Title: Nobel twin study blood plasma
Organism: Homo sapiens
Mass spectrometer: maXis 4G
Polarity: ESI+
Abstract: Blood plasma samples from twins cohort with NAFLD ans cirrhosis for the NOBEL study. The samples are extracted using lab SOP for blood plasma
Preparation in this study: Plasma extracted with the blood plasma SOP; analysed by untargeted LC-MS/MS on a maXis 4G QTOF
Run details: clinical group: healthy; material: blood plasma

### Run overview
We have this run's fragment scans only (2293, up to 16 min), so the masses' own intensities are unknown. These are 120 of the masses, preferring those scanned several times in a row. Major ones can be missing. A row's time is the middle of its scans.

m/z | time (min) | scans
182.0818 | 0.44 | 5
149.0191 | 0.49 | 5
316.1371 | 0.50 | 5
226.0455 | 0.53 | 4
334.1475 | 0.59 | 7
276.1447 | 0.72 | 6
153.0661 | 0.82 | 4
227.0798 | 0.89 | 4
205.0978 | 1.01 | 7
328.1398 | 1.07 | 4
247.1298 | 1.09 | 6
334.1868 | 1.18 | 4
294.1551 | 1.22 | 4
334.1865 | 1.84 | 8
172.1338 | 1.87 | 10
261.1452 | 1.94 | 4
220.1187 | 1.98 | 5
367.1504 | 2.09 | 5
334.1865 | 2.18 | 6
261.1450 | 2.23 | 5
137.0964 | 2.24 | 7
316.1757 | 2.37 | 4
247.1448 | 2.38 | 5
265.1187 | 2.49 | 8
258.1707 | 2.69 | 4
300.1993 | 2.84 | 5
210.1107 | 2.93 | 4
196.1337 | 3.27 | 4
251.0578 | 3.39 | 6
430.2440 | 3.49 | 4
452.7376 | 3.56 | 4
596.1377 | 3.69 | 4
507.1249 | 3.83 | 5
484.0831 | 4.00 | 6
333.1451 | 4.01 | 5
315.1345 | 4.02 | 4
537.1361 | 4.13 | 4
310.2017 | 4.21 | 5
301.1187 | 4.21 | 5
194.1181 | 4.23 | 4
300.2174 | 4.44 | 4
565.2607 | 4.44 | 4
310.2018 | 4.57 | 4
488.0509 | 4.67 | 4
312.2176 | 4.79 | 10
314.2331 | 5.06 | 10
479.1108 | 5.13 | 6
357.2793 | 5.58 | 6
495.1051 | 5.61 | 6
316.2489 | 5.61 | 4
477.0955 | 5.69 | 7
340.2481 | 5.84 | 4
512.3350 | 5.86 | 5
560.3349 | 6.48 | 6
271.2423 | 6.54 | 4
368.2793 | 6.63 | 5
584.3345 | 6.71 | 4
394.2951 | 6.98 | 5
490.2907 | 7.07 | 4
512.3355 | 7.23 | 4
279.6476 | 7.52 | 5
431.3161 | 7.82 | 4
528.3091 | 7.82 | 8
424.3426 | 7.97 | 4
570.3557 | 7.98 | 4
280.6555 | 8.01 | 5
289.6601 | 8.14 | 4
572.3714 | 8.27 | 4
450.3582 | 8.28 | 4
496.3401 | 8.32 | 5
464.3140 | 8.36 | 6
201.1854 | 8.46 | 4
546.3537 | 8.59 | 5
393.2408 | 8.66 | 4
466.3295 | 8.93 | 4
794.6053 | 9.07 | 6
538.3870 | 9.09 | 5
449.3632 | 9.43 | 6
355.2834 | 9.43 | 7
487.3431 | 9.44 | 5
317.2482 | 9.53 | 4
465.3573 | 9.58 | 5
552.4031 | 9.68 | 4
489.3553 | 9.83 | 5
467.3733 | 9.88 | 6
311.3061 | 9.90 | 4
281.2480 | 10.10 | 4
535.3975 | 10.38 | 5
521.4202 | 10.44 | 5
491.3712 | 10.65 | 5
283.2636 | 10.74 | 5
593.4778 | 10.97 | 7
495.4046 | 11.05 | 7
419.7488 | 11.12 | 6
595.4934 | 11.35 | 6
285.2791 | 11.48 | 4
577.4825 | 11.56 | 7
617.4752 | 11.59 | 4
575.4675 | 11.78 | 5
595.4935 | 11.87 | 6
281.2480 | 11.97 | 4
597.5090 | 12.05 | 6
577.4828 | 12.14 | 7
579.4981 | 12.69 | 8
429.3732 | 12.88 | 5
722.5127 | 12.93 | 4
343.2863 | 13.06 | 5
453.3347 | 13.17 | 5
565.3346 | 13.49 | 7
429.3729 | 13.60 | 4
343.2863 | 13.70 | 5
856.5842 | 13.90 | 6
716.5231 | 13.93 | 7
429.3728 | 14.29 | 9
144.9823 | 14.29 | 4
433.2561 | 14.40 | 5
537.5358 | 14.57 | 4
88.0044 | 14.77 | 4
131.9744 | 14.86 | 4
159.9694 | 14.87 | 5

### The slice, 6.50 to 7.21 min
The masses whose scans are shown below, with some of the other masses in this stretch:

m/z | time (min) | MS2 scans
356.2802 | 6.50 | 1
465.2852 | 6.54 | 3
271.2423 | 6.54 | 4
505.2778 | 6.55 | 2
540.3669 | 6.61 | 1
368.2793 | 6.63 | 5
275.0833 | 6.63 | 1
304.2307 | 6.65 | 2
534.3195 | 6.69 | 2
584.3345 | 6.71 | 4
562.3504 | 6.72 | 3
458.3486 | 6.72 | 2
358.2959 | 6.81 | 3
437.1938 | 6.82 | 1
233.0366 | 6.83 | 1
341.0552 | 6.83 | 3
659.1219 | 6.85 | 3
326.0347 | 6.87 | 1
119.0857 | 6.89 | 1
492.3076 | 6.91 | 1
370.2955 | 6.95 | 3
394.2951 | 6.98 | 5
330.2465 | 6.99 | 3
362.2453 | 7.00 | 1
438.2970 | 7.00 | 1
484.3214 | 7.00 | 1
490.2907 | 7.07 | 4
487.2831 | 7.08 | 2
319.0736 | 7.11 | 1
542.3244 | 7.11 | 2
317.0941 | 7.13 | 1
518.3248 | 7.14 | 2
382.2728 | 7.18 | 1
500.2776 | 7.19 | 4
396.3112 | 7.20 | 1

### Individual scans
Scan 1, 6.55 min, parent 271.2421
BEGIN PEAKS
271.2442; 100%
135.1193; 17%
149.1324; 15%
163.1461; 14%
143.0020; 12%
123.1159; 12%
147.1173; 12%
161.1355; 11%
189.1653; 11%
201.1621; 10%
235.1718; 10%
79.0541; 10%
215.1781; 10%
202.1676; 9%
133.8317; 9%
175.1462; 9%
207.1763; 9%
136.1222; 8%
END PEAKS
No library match. Formula: undetermined. Low-mass fragments fit 149.1324 C11H17+, 147.1173 C11H15+, 79.0541 C6H7+.

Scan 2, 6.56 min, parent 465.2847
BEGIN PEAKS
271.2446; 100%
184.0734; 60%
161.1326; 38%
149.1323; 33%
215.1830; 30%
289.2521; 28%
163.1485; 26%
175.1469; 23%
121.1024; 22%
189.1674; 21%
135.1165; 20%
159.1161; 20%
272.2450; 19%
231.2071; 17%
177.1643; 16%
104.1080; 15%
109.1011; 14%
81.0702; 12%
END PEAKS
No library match. Formula: undetermined. Losses from the precursor: C6H8O6 to 289.2521. Low-mass fragments fit 163.1485 C12H19+, 161.1326 C12H17+, 149.1323 C11H17+, 135.1165 C10H15+, 109.1011 C8H13+, 81.0702 C6H9+.

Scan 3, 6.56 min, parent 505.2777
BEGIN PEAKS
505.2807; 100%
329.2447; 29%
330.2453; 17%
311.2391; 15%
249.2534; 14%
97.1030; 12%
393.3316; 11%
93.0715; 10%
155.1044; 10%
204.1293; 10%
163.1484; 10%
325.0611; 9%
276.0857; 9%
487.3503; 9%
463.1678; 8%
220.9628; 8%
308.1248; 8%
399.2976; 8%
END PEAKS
Tentative composition C26H42NaO8+.

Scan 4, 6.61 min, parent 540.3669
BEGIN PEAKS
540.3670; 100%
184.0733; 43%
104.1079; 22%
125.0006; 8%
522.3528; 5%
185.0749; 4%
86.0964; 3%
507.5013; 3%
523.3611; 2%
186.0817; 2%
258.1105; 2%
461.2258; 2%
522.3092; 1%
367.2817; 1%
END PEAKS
Ion C26H55NO8P+, likely [M+H]+ of C26H54NO8P; structure open. Class: Glycerophospholipids.
Peak assignments:
  m/z 86.0964 C5H12N+
  m/z 104.1079 C5H14NO+
  m/z 125.0006 C2H6O4P+
  m/z 184.0733 C5H15NO4P+
  m/z 258.1105 C8H21NO6P+
  m/z 540.3670 precursor

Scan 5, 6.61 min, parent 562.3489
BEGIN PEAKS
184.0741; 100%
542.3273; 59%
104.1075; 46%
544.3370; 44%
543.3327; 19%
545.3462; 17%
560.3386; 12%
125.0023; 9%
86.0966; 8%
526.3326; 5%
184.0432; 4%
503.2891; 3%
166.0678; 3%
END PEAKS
Ion formula C26H54NNaO8P+; adduct and structure open. This ion alone may not settle the call.
Peak assignments:
  m/z 86.0966 C5H12N+
  m/z 104.1075 C5H14NO+
  m/z 544.3370 C26H52NNaO7P+ (loss of H2O)

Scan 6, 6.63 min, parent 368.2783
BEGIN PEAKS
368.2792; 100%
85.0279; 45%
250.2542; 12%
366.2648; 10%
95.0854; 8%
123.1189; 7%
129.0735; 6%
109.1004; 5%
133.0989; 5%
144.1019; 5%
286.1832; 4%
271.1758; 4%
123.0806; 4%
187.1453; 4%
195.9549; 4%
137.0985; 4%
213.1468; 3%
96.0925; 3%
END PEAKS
Ion formula C21H38NO4+; adduct and structure open. This scan alone may not settle the call.
Peak assignments:
  m/z 85.0279 C4H5O2+
  m/z 95.0854 C7H11+
  m/z 109.1004 C8H13+
  m/z 123.0806 C8H11O+
  m/z 144.1019 C7H14NO2+
  m/z 250.2542 C17H32N+ (loss of C4H6O4)
  m/z 368.2792 precursor

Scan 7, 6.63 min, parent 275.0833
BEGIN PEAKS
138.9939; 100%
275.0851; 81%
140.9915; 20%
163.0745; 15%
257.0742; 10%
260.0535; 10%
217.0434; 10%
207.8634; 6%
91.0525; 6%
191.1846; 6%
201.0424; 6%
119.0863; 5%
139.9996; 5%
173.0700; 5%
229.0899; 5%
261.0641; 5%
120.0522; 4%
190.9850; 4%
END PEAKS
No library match. Formula candidates: C15H16O3P+ 0.77. Low-mass fragments fit 119.0863 C9H11+.

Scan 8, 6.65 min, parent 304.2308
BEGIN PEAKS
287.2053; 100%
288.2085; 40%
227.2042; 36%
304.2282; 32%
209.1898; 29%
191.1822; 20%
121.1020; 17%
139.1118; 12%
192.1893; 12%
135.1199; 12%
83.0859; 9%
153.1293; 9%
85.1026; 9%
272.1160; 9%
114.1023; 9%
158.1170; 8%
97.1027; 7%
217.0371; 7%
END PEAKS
Tentative composition C16H34NO2S+. This scan alone may not settle the call.
Peak assignments:
  m/z 83.0859 C6H11+
  m/z 121.1020 C9H13+
  m/z 139.1118 C9H15O+
  m/z 158.1170 C8H16NO2+ (loss of C8H18S)
  m/z 209.1898 C14H25O+
  m/z 287.2053 C16H31O2S+ (loss of NH3)
  m/z 304.2282 precursor

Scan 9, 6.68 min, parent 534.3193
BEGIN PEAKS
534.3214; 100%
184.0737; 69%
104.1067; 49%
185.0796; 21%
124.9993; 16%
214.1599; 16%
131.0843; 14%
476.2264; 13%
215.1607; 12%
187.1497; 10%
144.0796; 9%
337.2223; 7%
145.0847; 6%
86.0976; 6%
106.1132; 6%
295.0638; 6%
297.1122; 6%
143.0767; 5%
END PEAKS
A weak lead: PC 18:2, C26H48NO8P, [M+H]+.
Peak assignments:
  m/z 86.0976 C5H12N+
  m/z 104.1067 C5H14NO+
  m/z 124.9993 C2H6O4P+
  m/z 184.0737 C5H15NO4P+
  m/z 214.1599 C15H20N+
  m/z 534.3214 precursor

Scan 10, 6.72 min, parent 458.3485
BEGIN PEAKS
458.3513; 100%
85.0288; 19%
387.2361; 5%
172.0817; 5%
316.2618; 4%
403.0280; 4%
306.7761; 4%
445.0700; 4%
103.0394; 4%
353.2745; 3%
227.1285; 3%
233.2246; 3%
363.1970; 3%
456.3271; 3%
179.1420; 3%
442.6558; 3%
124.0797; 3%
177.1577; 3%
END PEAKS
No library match. Formula candidates: C25H48NO6+ 0.09. Low-mass fragments fit 103.0394 C4H7O3+, 85.0288 C4H5O2+.

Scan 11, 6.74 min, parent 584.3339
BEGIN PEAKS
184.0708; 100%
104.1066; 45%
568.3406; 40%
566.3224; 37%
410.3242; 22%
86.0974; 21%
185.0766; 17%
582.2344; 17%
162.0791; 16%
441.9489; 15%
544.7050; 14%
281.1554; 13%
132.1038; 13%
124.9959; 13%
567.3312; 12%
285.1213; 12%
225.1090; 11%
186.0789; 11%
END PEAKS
Ion formula C28H52NNaO8P+; adduct and structure open. This ion alone may not settle the call.
Peak assignments:
  m/z 86.0974 C5H12N+
  m/z 104.1066 C5H14NO+
  m/z 281.1554 C19H21O2+
  m/z 410.3242 C22H45NNaO4+ (loss of C6H7O4P)
  m/z 566.3224 C28H50NNaO7P+ (loss of H2O)
  m/z 567.3312 C28H51NNaO7P+•

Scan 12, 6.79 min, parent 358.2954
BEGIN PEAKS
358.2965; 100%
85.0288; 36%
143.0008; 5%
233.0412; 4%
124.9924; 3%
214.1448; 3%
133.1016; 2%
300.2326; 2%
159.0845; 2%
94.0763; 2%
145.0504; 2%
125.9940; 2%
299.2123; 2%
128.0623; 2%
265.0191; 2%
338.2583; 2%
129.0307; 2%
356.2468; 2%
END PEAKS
Tentative composition C20H40NO4+.
Peak assignments:
  m/z 85.0288 C4H5O2+
  m/z 133.1016 C10H13+
  m/z 145.0504 C6H9O4+
  m/z 214.1448 C11H20NO3+ (loss of C9H20O)
  m/z 358.2965 precursor

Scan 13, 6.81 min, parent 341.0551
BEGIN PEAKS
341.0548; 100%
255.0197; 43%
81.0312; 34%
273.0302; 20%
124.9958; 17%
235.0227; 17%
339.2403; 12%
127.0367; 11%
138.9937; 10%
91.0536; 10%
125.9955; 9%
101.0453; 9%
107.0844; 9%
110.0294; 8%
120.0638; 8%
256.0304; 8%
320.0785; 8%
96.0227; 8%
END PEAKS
[M+Na]+ of C17H15ClO4; best candidate, uncertain: Fenofibric acid, CC(C)(Oc1ccc(C(=O)c2ccc(Cl)cc2)cc1)C(=O)O.

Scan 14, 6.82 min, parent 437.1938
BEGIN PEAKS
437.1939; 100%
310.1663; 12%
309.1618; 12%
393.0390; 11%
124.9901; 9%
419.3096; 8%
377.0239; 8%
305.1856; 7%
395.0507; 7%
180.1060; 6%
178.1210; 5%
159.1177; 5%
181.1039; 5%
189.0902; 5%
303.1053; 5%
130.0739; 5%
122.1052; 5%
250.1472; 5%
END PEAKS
Tentative composition C24H30NaO6+. This scan alone may not settle the call.

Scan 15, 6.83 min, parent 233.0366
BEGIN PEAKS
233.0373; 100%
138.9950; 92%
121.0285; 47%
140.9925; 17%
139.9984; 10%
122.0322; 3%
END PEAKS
Ion C13H10ClO2+, likely [M+H]+ of C13H9ClO2; structure open. Class: Benzene and substituted derivatives.
Peak assignments:
  m/z 121.0285 C7H5O2+ (loss of C6H5Cl)
  m/z 138.9950 C7H4ClO+ (loss of C6H6O)
  m/z 233.0373 precursor

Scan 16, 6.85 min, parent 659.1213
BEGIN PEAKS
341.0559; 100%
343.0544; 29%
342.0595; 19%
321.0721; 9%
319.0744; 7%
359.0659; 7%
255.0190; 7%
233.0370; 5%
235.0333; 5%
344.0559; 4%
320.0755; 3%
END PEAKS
Appears at about the same time as scan 13, and together they fit one molecule, C17H15ClO4, as [M+Na]+ there and [2M+Na]+ here. So this ion is probably C34H30Cl2NaO8+.
Peak assignments:
  m/z 321.0721 C11H19ClNaO7+

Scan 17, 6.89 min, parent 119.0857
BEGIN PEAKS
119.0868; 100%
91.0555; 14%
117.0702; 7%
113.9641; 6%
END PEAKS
Ion formula C9H11+; adduct and structure open.

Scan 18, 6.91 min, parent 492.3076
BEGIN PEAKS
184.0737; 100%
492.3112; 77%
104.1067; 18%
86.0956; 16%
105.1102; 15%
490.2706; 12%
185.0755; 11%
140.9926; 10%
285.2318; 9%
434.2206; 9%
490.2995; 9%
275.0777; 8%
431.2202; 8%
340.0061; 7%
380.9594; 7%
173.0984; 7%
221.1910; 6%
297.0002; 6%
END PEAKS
Tentative composition C24H47NO7P+.
Peak assignments:
  m/z 104.1067 C5H14NO+
  m/z 184.0737 C5H15NO4P+
  m/z 221.1910 C15H25O+
  m/z 492.3112 precursor

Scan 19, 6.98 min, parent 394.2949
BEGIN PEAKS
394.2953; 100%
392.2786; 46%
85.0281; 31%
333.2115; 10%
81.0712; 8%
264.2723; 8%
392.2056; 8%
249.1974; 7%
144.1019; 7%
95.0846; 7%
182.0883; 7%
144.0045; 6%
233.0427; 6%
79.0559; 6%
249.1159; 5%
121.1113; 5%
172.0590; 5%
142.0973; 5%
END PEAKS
Tentative composition C23H40NO4+.

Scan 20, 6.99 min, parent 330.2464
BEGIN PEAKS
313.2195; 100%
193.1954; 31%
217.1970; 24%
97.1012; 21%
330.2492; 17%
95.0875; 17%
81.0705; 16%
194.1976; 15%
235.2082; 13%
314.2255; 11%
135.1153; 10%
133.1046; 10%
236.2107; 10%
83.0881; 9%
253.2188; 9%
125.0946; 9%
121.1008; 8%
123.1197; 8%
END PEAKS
Tentative composition C18H36NO2S+. This scan alone may not settle the call.
Peak assignments:
  m/z 81.0705 C6H9+
  m/z 97.1012 C7H13+
  m/z 121.1008 C9H13+
  m/z 133.1046 C7H17S+ (loss of C11H19NO2)
  m/z 193.1954 C14H25+ (loss of C4H11NO2S)
  m/z 313.2195 C18H33O2S+ (loss of NH3)
  m/z 330.2492 precursor

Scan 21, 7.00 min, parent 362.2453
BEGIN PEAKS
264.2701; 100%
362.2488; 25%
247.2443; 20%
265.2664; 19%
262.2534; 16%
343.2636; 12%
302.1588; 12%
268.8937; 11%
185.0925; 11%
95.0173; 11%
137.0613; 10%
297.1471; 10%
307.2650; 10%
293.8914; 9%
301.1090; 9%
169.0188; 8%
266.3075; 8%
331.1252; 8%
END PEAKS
Ion formula C18H37NO4P+; adduct and structure open.
Peak assignments:
  m/z 262.2534 C18H32N+
  m/z 264.2701 C18H34N+ (loss of H3PO4)
  m/z 362.2488 precursor

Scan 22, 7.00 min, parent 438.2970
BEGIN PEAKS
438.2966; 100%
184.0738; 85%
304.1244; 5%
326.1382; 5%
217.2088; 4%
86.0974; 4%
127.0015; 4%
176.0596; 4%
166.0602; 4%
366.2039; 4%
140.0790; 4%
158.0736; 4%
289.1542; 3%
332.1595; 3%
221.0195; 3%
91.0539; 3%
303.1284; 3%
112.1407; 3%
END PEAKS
Tentative composition C21H45NO6P+. This scan alone may not settle the call.
Peak assignments:
  m/z 86.0974 C5H12N+
  m/z 184.0738 C5H15NO4P+
  m/z 366.2039 C16H33NO6P+ (loss of C5H12)
  m/z 438.2966 precursor

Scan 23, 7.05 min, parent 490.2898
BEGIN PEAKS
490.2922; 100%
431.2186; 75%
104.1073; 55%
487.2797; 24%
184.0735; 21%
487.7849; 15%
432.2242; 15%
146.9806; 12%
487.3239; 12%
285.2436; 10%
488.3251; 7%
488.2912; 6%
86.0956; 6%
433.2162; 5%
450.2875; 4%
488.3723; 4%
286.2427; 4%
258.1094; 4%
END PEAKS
A weak lead: LPC 14:0, C22H46NO7P, [M+Na]+.
Peak assignments:
  m/z 104.1073 C5H14NO+
  m/z 285.2436 C17H33O3+
  m/z 431.2186 C19H37NaO7P+ (loss of C3H9N)
  m/z 490.2922 precursor

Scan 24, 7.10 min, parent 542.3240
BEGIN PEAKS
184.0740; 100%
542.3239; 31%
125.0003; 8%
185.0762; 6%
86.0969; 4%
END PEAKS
Ion formula C28H49NO7P+; adduct and structure open.
Peak assignments:
  m/z 125.0003 C2H6O4P+
  m/z 184.0740 C5H15NO4P+
  m/z 542.3239 precursor

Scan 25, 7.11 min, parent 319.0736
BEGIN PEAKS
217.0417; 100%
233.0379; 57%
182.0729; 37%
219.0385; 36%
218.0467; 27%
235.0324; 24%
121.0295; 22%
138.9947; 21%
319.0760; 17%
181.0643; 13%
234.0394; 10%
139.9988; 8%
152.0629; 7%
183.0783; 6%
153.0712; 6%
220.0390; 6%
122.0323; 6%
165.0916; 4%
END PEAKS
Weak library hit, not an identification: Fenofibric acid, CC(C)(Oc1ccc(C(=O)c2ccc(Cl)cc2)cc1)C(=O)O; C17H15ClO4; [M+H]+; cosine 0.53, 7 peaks. Formula: undetermined.

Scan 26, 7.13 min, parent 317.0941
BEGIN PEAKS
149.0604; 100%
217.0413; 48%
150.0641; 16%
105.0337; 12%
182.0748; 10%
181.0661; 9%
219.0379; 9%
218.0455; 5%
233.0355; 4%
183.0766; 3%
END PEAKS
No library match. Formula candidates: C16H14FN2O4+ 0.18.

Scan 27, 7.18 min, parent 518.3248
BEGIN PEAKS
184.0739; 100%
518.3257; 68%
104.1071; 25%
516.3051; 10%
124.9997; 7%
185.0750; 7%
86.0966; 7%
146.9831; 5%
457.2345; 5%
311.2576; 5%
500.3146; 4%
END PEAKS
Ion C26H49NO7P+, likely [M+H]+ of C26H48NO7P; structure open. Class: Glycerophospholipids.
Peak assignments:
  m/z 86.0966 C5H12N+
  m/z 104.1071 C5H14NO+
  m/z 124.9997 C2H6O4P+
  m/z 184.0739 C5H15NO4P+
  m/z 311.2576 C19H35O3+
  m/z 518.3257 precursor

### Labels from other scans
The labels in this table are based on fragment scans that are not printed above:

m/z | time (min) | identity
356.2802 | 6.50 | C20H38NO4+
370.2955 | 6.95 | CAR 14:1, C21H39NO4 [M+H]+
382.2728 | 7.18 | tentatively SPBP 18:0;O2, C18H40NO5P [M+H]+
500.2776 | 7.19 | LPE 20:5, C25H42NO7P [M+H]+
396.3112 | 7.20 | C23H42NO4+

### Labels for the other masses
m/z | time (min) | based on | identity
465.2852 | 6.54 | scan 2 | no label
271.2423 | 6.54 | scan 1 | no label
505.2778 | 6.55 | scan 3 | tentatively C26H42NaO8+
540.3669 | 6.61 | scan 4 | probably C26H54NO8P [M+H]+
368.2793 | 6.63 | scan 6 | probably C21H38NO4+
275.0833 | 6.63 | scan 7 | no label
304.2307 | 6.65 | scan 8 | tentatively C16H34NO2S+
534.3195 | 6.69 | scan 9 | tentatively PC 18:2, C26H48NO8P [M+H]+
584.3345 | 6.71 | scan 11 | probably C28H52NNaO8P+
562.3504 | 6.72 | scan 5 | probably C26H54NNaO8P+
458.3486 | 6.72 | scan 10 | no label
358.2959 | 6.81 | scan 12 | tentatively C20H40NO4+
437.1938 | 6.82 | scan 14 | tentatively C24H30NaO6+
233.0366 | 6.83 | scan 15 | probably C13H9ClO2 [M+H]+
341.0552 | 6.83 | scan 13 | tentatively Fenofibric acid, C17H15ClO4 [M+Na]+
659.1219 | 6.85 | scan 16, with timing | probably [2M+Na]+ of the molecule that gives 341.0552 (tentatively Fenofibric acid)
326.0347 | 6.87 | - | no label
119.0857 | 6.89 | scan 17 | probably C9H11+
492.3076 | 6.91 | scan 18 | tentatively C24H47NO7P+
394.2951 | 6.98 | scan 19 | tentatively C23H40NO4+
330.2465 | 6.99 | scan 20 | tentatively C18H36NO2S+
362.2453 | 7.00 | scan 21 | C18H37NO4P+
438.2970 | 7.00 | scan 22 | tentatively C21H45NO6P+
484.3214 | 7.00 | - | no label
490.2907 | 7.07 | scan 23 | tentatively LPC 14:0, C22H46NO7P [M+Na]+
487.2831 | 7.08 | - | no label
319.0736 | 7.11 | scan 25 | no label
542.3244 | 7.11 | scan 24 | C28H49NO7P+
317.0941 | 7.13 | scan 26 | no label
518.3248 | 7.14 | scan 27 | probably C26H48NO7P [M+H]+

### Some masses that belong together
- At 6.83 min, 2 masses probably come from one molecule, tentatively Fenofibric acid (C17H15ClO4): 341.0552 [M+Na]+ and 659.1219 [2M+Na]+.